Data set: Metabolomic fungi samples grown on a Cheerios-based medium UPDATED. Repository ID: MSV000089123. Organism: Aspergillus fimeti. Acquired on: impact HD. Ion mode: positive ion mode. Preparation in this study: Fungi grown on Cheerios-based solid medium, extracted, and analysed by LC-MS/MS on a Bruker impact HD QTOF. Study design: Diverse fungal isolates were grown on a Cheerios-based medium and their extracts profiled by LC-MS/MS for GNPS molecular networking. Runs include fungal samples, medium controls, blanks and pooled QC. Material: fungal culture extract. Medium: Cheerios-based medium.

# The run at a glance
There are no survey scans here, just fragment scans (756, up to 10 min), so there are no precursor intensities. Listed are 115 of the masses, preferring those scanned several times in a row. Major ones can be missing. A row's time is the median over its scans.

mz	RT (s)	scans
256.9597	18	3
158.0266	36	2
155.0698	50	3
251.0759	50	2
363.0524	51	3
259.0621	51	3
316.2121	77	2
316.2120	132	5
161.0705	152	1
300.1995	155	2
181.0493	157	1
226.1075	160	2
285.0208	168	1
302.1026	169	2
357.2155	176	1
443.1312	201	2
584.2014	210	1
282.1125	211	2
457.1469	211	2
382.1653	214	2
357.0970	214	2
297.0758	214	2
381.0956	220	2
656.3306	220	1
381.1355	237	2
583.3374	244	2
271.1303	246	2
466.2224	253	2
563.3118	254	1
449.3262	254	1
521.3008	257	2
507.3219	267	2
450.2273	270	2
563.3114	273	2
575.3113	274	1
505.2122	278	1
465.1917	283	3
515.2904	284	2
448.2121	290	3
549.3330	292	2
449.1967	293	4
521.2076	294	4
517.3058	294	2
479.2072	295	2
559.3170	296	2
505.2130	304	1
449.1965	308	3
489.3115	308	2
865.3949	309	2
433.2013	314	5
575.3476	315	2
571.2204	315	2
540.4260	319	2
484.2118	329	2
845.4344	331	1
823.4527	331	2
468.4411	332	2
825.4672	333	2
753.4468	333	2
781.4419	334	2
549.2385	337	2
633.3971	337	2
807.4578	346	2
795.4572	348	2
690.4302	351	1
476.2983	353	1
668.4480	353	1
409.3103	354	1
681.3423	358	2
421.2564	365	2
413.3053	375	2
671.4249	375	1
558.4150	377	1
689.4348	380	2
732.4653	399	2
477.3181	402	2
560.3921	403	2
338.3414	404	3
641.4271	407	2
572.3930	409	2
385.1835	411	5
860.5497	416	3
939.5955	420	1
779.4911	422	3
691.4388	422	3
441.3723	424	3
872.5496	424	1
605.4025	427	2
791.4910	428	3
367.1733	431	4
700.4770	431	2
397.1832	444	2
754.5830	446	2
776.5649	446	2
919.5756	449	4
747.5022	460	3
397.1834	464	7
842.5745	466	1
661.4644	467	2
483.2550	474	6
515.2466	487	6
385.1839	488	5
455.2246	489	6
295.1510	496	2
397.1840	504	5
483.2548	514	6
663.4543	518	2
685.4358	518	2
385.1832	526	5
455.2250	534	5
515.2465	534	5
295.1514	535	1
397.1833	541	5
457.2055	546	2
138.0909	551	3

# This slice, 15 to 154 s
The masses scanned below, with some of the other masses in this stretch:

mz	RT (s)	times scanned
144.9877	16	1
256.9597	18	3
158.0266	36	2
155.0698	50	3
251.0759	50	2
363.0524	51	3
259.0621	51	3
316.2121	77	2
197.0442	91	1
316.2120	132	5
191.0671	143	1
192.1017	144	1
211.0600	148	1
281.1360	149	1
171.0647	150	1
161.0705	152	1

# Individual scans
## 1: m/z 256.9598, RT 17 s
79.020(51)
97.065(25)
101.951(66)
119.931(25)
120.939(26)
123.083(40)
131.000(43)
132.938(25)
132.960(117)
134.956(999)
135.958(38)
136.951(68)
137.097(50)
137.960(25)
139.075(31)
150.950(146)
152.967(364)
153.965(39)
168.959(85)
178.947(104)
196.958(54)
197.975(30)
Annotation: Reads as inorganic or metal-containing ion.

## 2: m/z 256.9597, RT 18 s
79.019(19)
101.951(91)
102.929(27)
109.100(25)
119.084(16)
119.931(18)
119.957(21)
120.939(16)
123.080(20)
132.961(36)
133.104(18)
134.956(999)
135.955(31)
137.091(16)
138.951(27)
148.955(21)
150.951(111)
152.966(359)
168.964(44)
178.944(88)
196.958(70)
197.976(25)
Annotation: Reads as inorganic or metal-containing ion.

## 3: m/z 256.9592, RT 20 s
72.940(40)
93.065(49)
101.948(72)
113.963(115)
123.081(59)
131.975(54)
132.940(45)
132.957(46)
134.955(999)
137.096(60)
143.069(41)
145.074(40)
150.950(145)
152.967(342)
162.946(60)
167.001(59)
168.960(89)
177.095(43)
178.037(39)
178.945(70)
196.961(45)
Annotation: Reads as inorganic or metal-containing ion.

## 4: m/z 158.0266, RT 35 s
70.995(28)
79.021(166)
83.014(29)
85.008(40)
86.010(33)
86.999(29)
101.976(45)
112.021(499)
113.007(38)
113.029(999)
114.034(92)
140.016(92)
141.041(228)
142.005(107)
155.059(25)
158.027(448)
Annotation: [M+H]+ of C6H7NO2S, probably Cc1ncsc1CC(=O)O.
Peak assignments:
112.021: C5H6NS+ loss of CH2O2
140.016: C6H6NOS+ loss of H2O
158.027: C6H8NO2S+ precursor
Candidates for C6H7NO2S [M+H]+, with the chance of each:
Cc1ncsc1CC(=O)O: 72%
something else: 28%

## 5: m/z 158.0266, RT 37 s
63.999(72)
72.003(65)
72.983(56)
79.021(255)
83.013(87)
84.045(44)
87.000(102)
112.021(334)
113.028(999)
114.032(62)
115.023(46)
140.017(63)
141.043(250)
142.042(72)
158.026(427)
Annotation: Composition C6H8NO2S+; not identified further. This scan alone may not settle the call.

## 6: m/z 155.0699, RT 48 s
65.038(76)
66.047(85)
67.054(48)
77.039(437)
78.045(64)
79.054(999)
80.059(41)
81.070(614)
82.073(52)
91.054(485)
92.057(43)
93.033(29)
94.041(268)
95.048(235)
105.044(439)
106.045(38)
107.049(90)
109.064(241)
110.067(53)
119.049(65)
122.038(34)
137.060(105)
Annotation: Likely formula C8H10O3 ([M+H]+, ion C8H11O3+).
Peak assignments:
65.038: C5H5+ loss of C3H6O3
67.054: C5H7+ loss of C3H4O3
77.039: C6H5+ loss of C2H6O3
79.054: C6H7+ loss of C2H4O3
81.070: C6H9+ loss of C2H2O3
91.054: C7H7+ loss of CH2O2 + H2O
94.041: C6H6O+•
95.048: C6H7O+ loss of C2H4O2
109.064: C7H9O+ loss of CH2O2
119.049: C8H7O+ loss of 2 H2O
137.060: C8H9O2+ loss of H2O
Candidates for C8H10O3 [M+H]+, with the chance of each:
6-hydroxy-3-(2-hydroxyethyl)cyclohexa-2,4-dien-1-one, O=C1C=C(CCO)C=CC1O: 9%
Cc1oc(=O)ccc1CCO (in silico): 7%
something else: 84%

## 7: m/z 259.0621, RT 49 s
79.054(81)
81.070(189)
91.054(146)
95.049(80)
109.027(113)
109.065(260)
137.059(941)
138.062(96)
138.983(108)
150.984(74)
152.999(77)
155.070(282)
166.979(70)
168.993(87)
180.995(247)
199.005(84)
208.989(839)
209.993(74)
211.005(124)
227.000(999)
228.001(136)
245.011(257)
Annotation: Probably not a sample metabolite as such: iron adduct ion, FeC10H19O4+.

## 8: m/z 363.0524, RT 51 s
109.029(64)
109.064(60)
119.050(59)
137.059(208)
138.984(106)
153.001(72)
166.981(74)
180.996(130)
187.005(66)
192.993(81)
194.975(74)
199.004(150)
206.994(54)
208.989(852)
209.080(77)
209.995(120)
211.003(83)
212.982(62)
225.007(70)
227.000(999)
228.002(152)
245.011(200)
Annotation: By mass alone: 109.064 C7H9O+.

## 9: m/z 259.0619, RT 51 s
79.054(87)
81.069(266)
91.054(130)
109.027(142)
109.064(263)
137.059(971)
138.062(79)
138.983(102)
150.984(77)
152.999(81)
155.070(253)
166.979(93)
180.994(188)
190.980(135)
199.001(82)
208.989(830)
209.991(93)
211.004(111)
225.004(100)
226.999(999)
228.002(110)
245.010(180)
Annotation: Probably not a sample metabolite as such: iron adduct ion, FeC10H19O4+.

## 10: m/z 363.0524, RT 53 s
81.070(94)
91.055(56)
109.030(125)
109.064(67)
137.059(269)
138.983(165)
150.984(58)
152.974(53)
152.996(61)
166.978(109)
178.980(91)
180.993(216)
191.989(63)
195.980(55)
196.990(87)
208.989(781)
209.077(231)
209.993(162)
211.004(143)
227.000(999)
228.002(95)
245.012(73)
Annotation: Candidate ion formulas, none certain: C11H16N4O6PS+, score 0.10. By mass alone: 109.064 C7H9O+, 81.070 C6H9+.

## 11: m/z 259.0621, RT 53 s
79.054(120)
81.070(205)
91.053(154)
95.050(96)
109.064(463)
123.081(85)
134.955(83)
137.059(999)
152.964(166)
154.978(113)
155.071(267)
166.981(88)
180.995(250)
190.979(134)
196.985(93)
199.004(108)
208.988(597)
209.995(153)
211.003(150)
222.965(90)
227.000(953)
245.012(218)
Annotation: Probably not a sample metabolite as such: iron adduct ion, FeC10H19O4+.

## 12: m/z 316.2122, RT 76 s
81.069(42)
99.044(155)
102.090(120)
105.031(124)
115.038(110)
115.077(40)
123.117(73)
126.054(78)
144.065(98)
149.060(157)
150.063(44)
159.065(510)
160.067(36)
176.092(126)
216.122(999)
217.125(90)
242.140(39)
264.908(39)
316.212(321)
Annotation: Tentatively COC(=O)CCC(=O)OCCN1C(C)(C)CC(O)CC1(C)C (C16H29NO5, [M+H]+). Likely class: Fatty Acyls. This scan alone may not settle the call.
Peak assignments:
99.044: C5H7O2+
102.090: C5H12NO+
123.117: C9H15+
144.065: C6H10NO3+
149.060: C9H9O2+
159.065: C7H11O4+
176.092: C7H14NO4+
216.122: C10H18NO4+
316.212: C16H30NO5+ precursor
Candidates for C16H29NO5 [M+H]+, with the chance of each:
COC(=O)CCC(=O)OCCN1C(C)(C)CC(O)CC1(C)C: 66%
C=C(CC(=O)OC)OOCCN1C(C)(C)CC(O)CC1(C)C: 3%
something else: 31%

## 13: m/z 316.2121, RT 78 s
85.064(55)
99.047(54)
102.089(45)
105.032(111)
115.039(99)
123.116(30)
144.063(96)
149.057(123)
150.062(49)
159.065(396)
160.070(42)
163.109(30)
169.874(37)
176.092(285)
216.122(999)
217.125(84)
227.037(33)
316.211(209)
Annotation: Tentatively COC(=O)CCC(=O)OCCN1C(C)(C)CC(O)CC1(C)C (C16H29NO5, [M+H]+).
Peak assignments:
85.064: C5H9O+
115.039: C5H7O3+
159.065: C7H11O4+
176.092: C7H14NO4+
216.122: C10H18NO4+
316.211: C16H30NO5+ precursor
Candidates for C16H29NO5 [M+H]+, with the chance of each:
COC(=O)CCC(=O)OCCN1C(C)(C)CC(O)CC1(C)C: 50%
C=C(CC(=O)OC)OOCCN1C(C)(C)CC(O)CC1(C)C: 6%
COC(=O)CCC(=O)OCCN1C(C)(C)CCC(O)C1(C)C: 3%
something else: 41%

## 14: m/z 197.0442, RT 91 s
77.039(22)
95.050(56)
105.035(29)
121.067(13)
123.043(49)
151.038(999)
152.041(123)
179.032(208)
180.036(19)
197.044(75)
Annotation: Likely formula C9H8O5 ([M+H]+, ion C9H9O5+).
Peak assignments:
95.050: C6H7O+
123.043: C7H7O2+ loss of C2H2O3
151.038: C8H7O3+ loss of CH2O2
197.044: C9H9O5+ precursor
Candidates for C9H8O5 [M+H]+, with the chance of each:
Epicoccone B, Cc1c(O)c(O)c(O)c2c1COC2=O: 8%
4,5,6-trihydroxy-7-methylphthalide, Cc1c(O)c(O)c(O)c2c1C(=O)OC2: 4%
Cc1cc(=O)c(O)c(O)c(O)c1C=O (in silico): 3%
something else: 85%

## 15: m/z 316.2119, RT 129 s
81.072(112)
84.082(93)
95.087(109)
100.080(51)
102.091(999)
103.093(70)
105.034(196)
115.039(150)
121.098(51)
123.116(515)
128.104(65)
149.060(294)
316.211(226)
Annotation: Likely formula C16H29NO5 ([M+H]+, ion C16H30NO5+). Likely class: Fatty Acyls.
Peak assignments:
84.082: C5H10N+
102.091: C5H12NO+
105.034: C7H5O+
115.039: C5H7O3+
123.116: C9H15+
149.060: C9H9O2+
316.211: C16H30NO5+ precursor
Candidates for C16H29NO5 [M+H]+, with the chance of each:
COC(=O)CCC(=O)OCCN1C(C)(C)CC(O)CC1(C)C: 21%
COC(=O)CCC(=O)OC1CC(C)(C)N(CCO)C(C)(C)C1 (in silico): 6%
something else: 73%

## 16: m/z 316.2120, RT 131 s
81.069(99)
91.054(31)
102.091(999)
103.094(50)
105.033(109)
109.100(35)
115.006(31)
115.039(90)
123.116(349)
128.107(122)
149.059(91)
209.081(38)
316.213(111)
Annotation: Likely formula C16H29NO5 ([M+H]+, ion C16H30NO5+).
Peak assignments:
81.069: C6H9+
102.091: C5H12NO+
105.033: C7H5O+
115.039: C5H7O3+
123.116: C9H15+
128.107: C7H14NO+
149.059: C9H9O2+
316.213: C16H30NO5+ precursor
Candidates for C16H29NO5 [M+H]+, with the chance of each:
COC(=O)CCC(=O)OCCN1C(C)(C)CC(O)CC1(C)C: 11%
CC1(C)CC(OC(=O)CCCC(=O)O)CC(C)(C)N1CCO (in silico): 3%
COC(=O)CCC(=O)OC1CC(C)(C)N(CCO)C(C)(C)C1 (in silico): 3%
something else: 83%

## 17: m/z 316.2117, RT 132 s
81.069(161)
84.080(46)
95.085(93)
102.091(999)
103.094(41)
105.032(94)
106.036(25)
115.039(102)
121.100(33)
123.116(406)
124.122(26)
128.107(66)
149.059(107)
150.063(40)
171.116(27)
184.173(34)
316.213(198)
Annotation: Likely formula C16H29NO5 ([M+H]+, ion C16H30NO5+). Likely class: Fatty Acyls.
Peak assignments:
81.069: C6H9+
84.080: C5H10N+
95.085: C7H11+
102.091: C5H12NO+
115.039: C5H7O3+
123.116: C9H15+
128.107: C7H14NO+
149.059: C9H9O2+
316.213: C16H30NO5+ precursor
Candidates for C16H29NO5 [M+H]+, with the chance of each:
COC(=O)CCC(=O)OCCN1C(C)(C)CC(O)CC1(C)C: 11%
CC1(C)CC(OC(=O)CCCC(=O)O)CC(C)(C)N1CCO (in silico): 3%
COC(=O)CCC(=O)OC1CC(C)(C)N(CCO)C(C)(C)C1 (in silico): 3%
something else: 83%

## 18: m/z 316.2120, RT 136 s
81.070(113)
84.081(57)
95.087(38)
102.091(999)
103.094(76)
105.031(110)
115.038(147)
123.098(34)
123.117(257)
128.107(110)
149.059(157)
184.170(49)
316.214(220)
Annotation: Likely formula C16H29NO5 ([M+H]+, ion C16H30NO5+). Likely class: Fatty Acyls.
Peak assignments:
81.070: C6H9+
84.081: C5H10N+
102.091: C5H12NO+
115.038: C5H7O3+
123.117: C9H15+
128.107: C7H14NO+
149.059: C9H9O2+
184.170: C11H22NO+
316.214: C16H30NO5+ precursor
Candidates for C16H29NO5 [M+H]+, with the chance of each:
COC(=O)CCC(=O)OCCN1C(C)(C)CC(O)CC1(C)C: 11%
CC1(C)CC(OC(=O)CCCC(=O)O)CC(C)(C)N1CCO (in silico): 3%
COC(=O)CCC(=O)OC1CC(C)(C)N(CCO)C(C)(C)C1 (in silico): 3%
something else: 83%

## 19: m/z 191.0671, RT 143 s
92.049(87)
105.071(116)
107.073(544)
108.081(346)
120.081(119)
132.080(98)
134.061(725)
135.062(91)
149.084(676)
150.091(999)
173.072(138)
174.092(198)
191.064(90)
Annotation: Not annotated.

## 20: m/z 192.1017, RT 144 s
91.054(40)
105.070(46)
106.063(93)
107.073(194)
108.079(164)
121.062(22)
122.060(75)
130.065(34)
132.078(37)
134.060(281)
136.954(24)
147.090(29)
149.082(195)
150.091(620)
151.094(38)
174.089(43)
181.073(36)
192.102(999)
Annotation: Composition C11H14NO2+; not identified further. Likely class: Pyridines and derivatives.
Peak assignments:
91.054: C7H7+
105.070: C8H9+ loss of C3H5NO2
107.073: C7H9N+•
122.060: C7H8NO+ loss of C4H6O
130.065: C9H8N+ loss of C2H6O2
134.060: C8H8NO+ loss of C3H6O
149.082: C9H11NO+•
150.091: C9H12NO+ loss of C2H2O
192.102: C11H14NO2+ precursor

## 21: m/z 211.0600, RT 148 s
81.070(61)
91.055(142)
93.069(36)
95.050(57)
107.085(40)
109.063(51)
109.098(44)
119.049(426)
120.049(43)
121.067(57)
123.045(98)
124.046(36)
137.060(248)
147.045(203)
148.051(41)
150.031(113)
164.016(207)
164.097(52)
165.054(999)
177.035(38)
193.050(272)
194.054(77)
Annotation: Likely formula C10H10O5 ([M+H]+, ion C10H11O5+). Likely class: Benzene and substituted derivatives.
Peak assignments:
81.070: C6H9+
91.055: C7H7+
119.049: C8H7O+ loss of C2H4O4
137.060: C8H9O2+ loss of C2H2O3
150.031: C8H6O3+•
165.054: C9H9O3+ loss of CH2O2
193.050: C10H9O4+ loss of H2O

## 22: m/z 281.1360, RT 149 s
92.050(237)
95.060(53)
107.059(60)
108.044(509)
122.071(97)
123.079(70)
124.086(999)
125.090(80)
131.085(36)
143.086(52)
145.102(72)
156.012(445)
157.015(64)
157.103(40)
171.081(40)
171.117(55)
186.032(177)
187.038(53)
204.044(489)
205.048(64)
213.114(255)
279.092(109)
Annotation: By mass alone: 171.117 C13H15+, 124.086 C6H10N3+, 122.071 C6H8N3+, 108.044 C6H6NO+, 95.060 C5H7N2+, 92.050 C6H6N+.

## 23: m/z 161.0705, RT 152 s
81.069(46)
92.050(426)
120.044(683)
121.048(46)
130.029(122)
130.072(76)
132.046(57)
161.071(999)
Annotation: Composition C9H9N2O+; not identified further. Likely class: Diazanaphthalenes.
Peak assignments:
92.050: C6H6N+ loss of C3H3NO
120.044: C7H6NO+ loss of C2H3N
161.071: C9H9N2O+ precursor

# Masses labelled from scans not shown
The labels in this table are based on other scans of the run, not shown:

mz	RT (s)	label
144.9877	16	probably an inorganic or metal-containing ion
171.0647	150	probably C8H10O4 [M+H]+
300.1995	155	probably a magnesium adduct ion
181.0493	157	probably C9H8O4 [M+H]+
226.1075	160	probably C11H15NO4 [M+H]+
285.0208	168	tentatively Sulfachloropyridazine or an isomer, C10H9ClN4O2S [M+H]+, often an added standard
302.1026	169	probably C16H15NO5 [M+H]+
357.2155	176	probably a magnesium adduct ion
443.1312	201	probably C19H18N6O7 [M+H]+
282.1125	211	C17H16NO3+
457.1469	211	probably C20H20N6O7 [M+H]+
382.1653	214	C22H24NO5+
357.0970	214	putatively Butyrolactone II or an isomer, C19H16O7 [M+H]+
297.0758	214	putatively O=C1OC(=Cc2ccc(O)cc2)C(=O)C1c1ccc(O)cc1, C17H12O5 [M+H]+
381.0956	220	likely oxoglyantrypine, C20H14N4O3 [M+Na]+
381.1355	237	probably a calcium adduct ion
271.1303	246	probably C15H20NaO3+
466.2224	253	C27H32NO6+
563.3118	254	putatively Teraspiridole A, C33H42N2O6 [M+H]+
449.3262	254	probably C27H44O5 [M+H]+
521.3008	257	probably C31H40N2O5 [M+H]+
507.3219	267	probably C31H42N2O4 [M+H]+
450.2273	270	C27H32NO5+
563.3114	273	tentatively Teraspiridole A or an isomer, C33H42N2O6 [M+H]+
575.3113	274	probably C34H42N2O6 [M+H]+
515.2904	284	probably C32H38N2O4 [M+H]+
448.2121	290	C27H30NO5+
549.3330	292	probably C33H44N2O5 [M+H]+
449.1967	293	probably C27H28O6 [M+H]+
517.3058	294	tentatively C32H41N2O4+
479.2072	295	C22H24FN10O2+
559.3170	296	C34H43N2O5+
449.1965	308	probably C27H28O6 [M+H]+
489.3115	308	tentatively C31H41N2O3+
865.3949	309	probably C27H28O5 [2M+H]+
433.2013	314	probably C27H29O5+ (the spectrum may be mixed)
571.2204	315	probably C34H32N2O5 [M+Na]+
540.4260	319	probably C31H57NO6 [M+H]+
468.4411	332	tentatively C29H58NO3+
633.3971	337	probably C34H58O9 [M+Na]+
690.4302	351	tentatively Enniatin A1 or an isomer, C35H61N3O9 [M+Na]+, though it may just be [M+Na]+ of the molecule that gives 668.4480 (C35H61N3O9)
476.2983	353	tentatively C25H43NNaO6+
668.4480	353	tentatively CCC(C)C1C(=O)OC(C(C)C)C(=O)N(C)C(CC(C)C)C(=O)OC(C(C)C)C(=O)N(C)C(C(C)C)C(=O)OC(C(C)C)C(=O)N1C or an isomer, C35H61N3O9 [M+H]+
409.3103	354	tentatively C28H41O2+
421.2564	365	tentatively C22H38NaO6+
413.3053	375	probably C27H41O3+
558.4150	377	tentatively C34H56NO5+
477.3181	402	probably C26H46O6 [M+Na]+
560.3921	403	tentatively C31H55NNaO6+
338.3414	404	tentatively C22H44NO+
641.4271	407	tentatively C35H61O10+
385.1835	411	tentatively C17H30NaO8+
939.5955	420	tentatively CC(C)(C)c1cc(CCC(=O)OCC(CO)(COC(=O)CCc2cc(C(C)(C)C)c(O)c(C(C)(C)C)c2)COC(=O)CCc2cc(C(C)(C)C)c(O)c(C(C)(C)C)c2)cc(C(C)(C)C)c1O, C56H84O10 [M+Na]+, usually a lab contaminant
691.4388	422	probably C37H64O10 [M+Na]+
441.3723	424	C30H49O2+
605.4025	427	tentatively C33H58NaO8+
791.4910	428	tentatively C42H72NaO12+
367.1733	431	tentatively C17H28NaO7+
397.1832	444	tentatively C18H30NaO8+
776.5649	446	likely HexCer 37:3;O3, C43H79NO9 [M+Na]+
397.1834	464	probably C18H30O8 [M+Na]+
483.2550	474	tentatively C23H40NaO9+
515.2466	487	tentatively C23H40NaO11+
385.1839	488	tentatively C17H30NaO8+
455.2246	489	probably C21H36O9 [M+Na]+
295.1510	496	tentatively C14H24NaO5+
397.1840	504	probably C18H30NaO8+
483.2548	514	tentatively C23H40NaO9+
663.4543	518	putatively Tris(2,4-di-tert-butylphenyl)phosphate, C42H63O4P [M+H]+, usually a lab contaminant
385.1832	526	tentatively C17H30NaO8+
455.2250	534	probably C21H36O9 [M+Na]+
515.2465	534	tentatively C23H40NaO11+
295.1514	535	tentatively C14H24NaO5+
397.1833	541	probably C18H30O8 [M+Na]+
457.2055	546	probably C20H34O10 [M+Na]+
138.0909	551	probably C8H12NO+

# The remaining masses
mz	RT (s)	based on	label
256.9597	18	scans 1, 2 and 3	probably an inorganic or metal-containing ion
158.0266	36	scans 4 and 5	likely Cc1ncsc1CC(=O)O, C6H7NO2S [M+H]+
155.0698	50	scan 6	probably C8H10O3 [M+H]+
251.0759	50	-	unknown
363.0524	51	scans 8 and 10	unknown
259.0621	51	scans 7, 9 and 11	probably an iron adduct ion
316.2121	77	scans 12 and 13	tentatively COC(=O)CCC(=O)OCCN1C(C)(C)CC(O)CC1(C)C, C16H29NO5 [M+H]+, usually a lab contaminant
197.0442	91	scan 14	probably C9H8O5 [M+H]+
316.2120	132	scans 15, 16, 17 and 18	probably C16H29NO5 [M+H]+
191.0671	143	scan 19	unknown
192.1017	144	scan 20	C11H14NO2+
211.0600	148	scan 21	probably C10H10O5 [M+H]+
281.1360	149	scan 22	unknown
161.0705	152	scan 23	C9H9N2O+
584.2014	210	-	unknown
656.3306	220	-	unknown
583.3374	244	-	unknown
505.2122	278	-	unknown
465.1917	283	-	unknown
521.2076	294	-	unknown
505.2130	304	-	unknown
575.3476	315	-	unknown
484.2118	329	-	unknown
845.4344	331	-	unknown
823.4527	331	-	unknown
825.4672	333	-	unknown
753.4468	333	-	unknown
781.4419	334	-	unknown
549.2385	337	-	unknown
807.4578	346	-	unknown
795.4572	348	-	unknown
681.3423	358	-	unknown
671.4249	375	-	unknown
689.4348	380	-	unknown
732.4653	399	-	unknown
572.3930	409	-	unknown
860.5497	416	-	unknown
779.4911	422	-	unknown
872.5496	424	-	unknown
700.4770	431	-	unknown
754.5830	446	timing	probably [M+H]+ of the molecule that gives 776.5649 (likely HexCer 37:3;O3)
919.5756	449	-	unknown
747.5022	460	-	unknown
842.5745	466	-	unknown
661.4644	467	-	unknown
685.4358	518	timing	probably [M+Na]+ of the molecule that gives 663.4543 (putatively Tris(2,4-di-tert-butylphenyl)phosphate), usually a lab contaminant

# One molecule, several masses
- At 446 s, 2 masses probably come from one molecule, likely HexCer 37:3;O3 (C43H79NO9): 776.5649 [M+Na]+ and 754.5830 [M+H]+.
- At 518 s, 2 masses probably come from one molecule, putatively Tris(2,4-di-tert-butylphenyl)phosphate (C42H63O4P), usually a lab contaminant: 663.4543 [M+H]+ and 685.4358 [M+Na]+.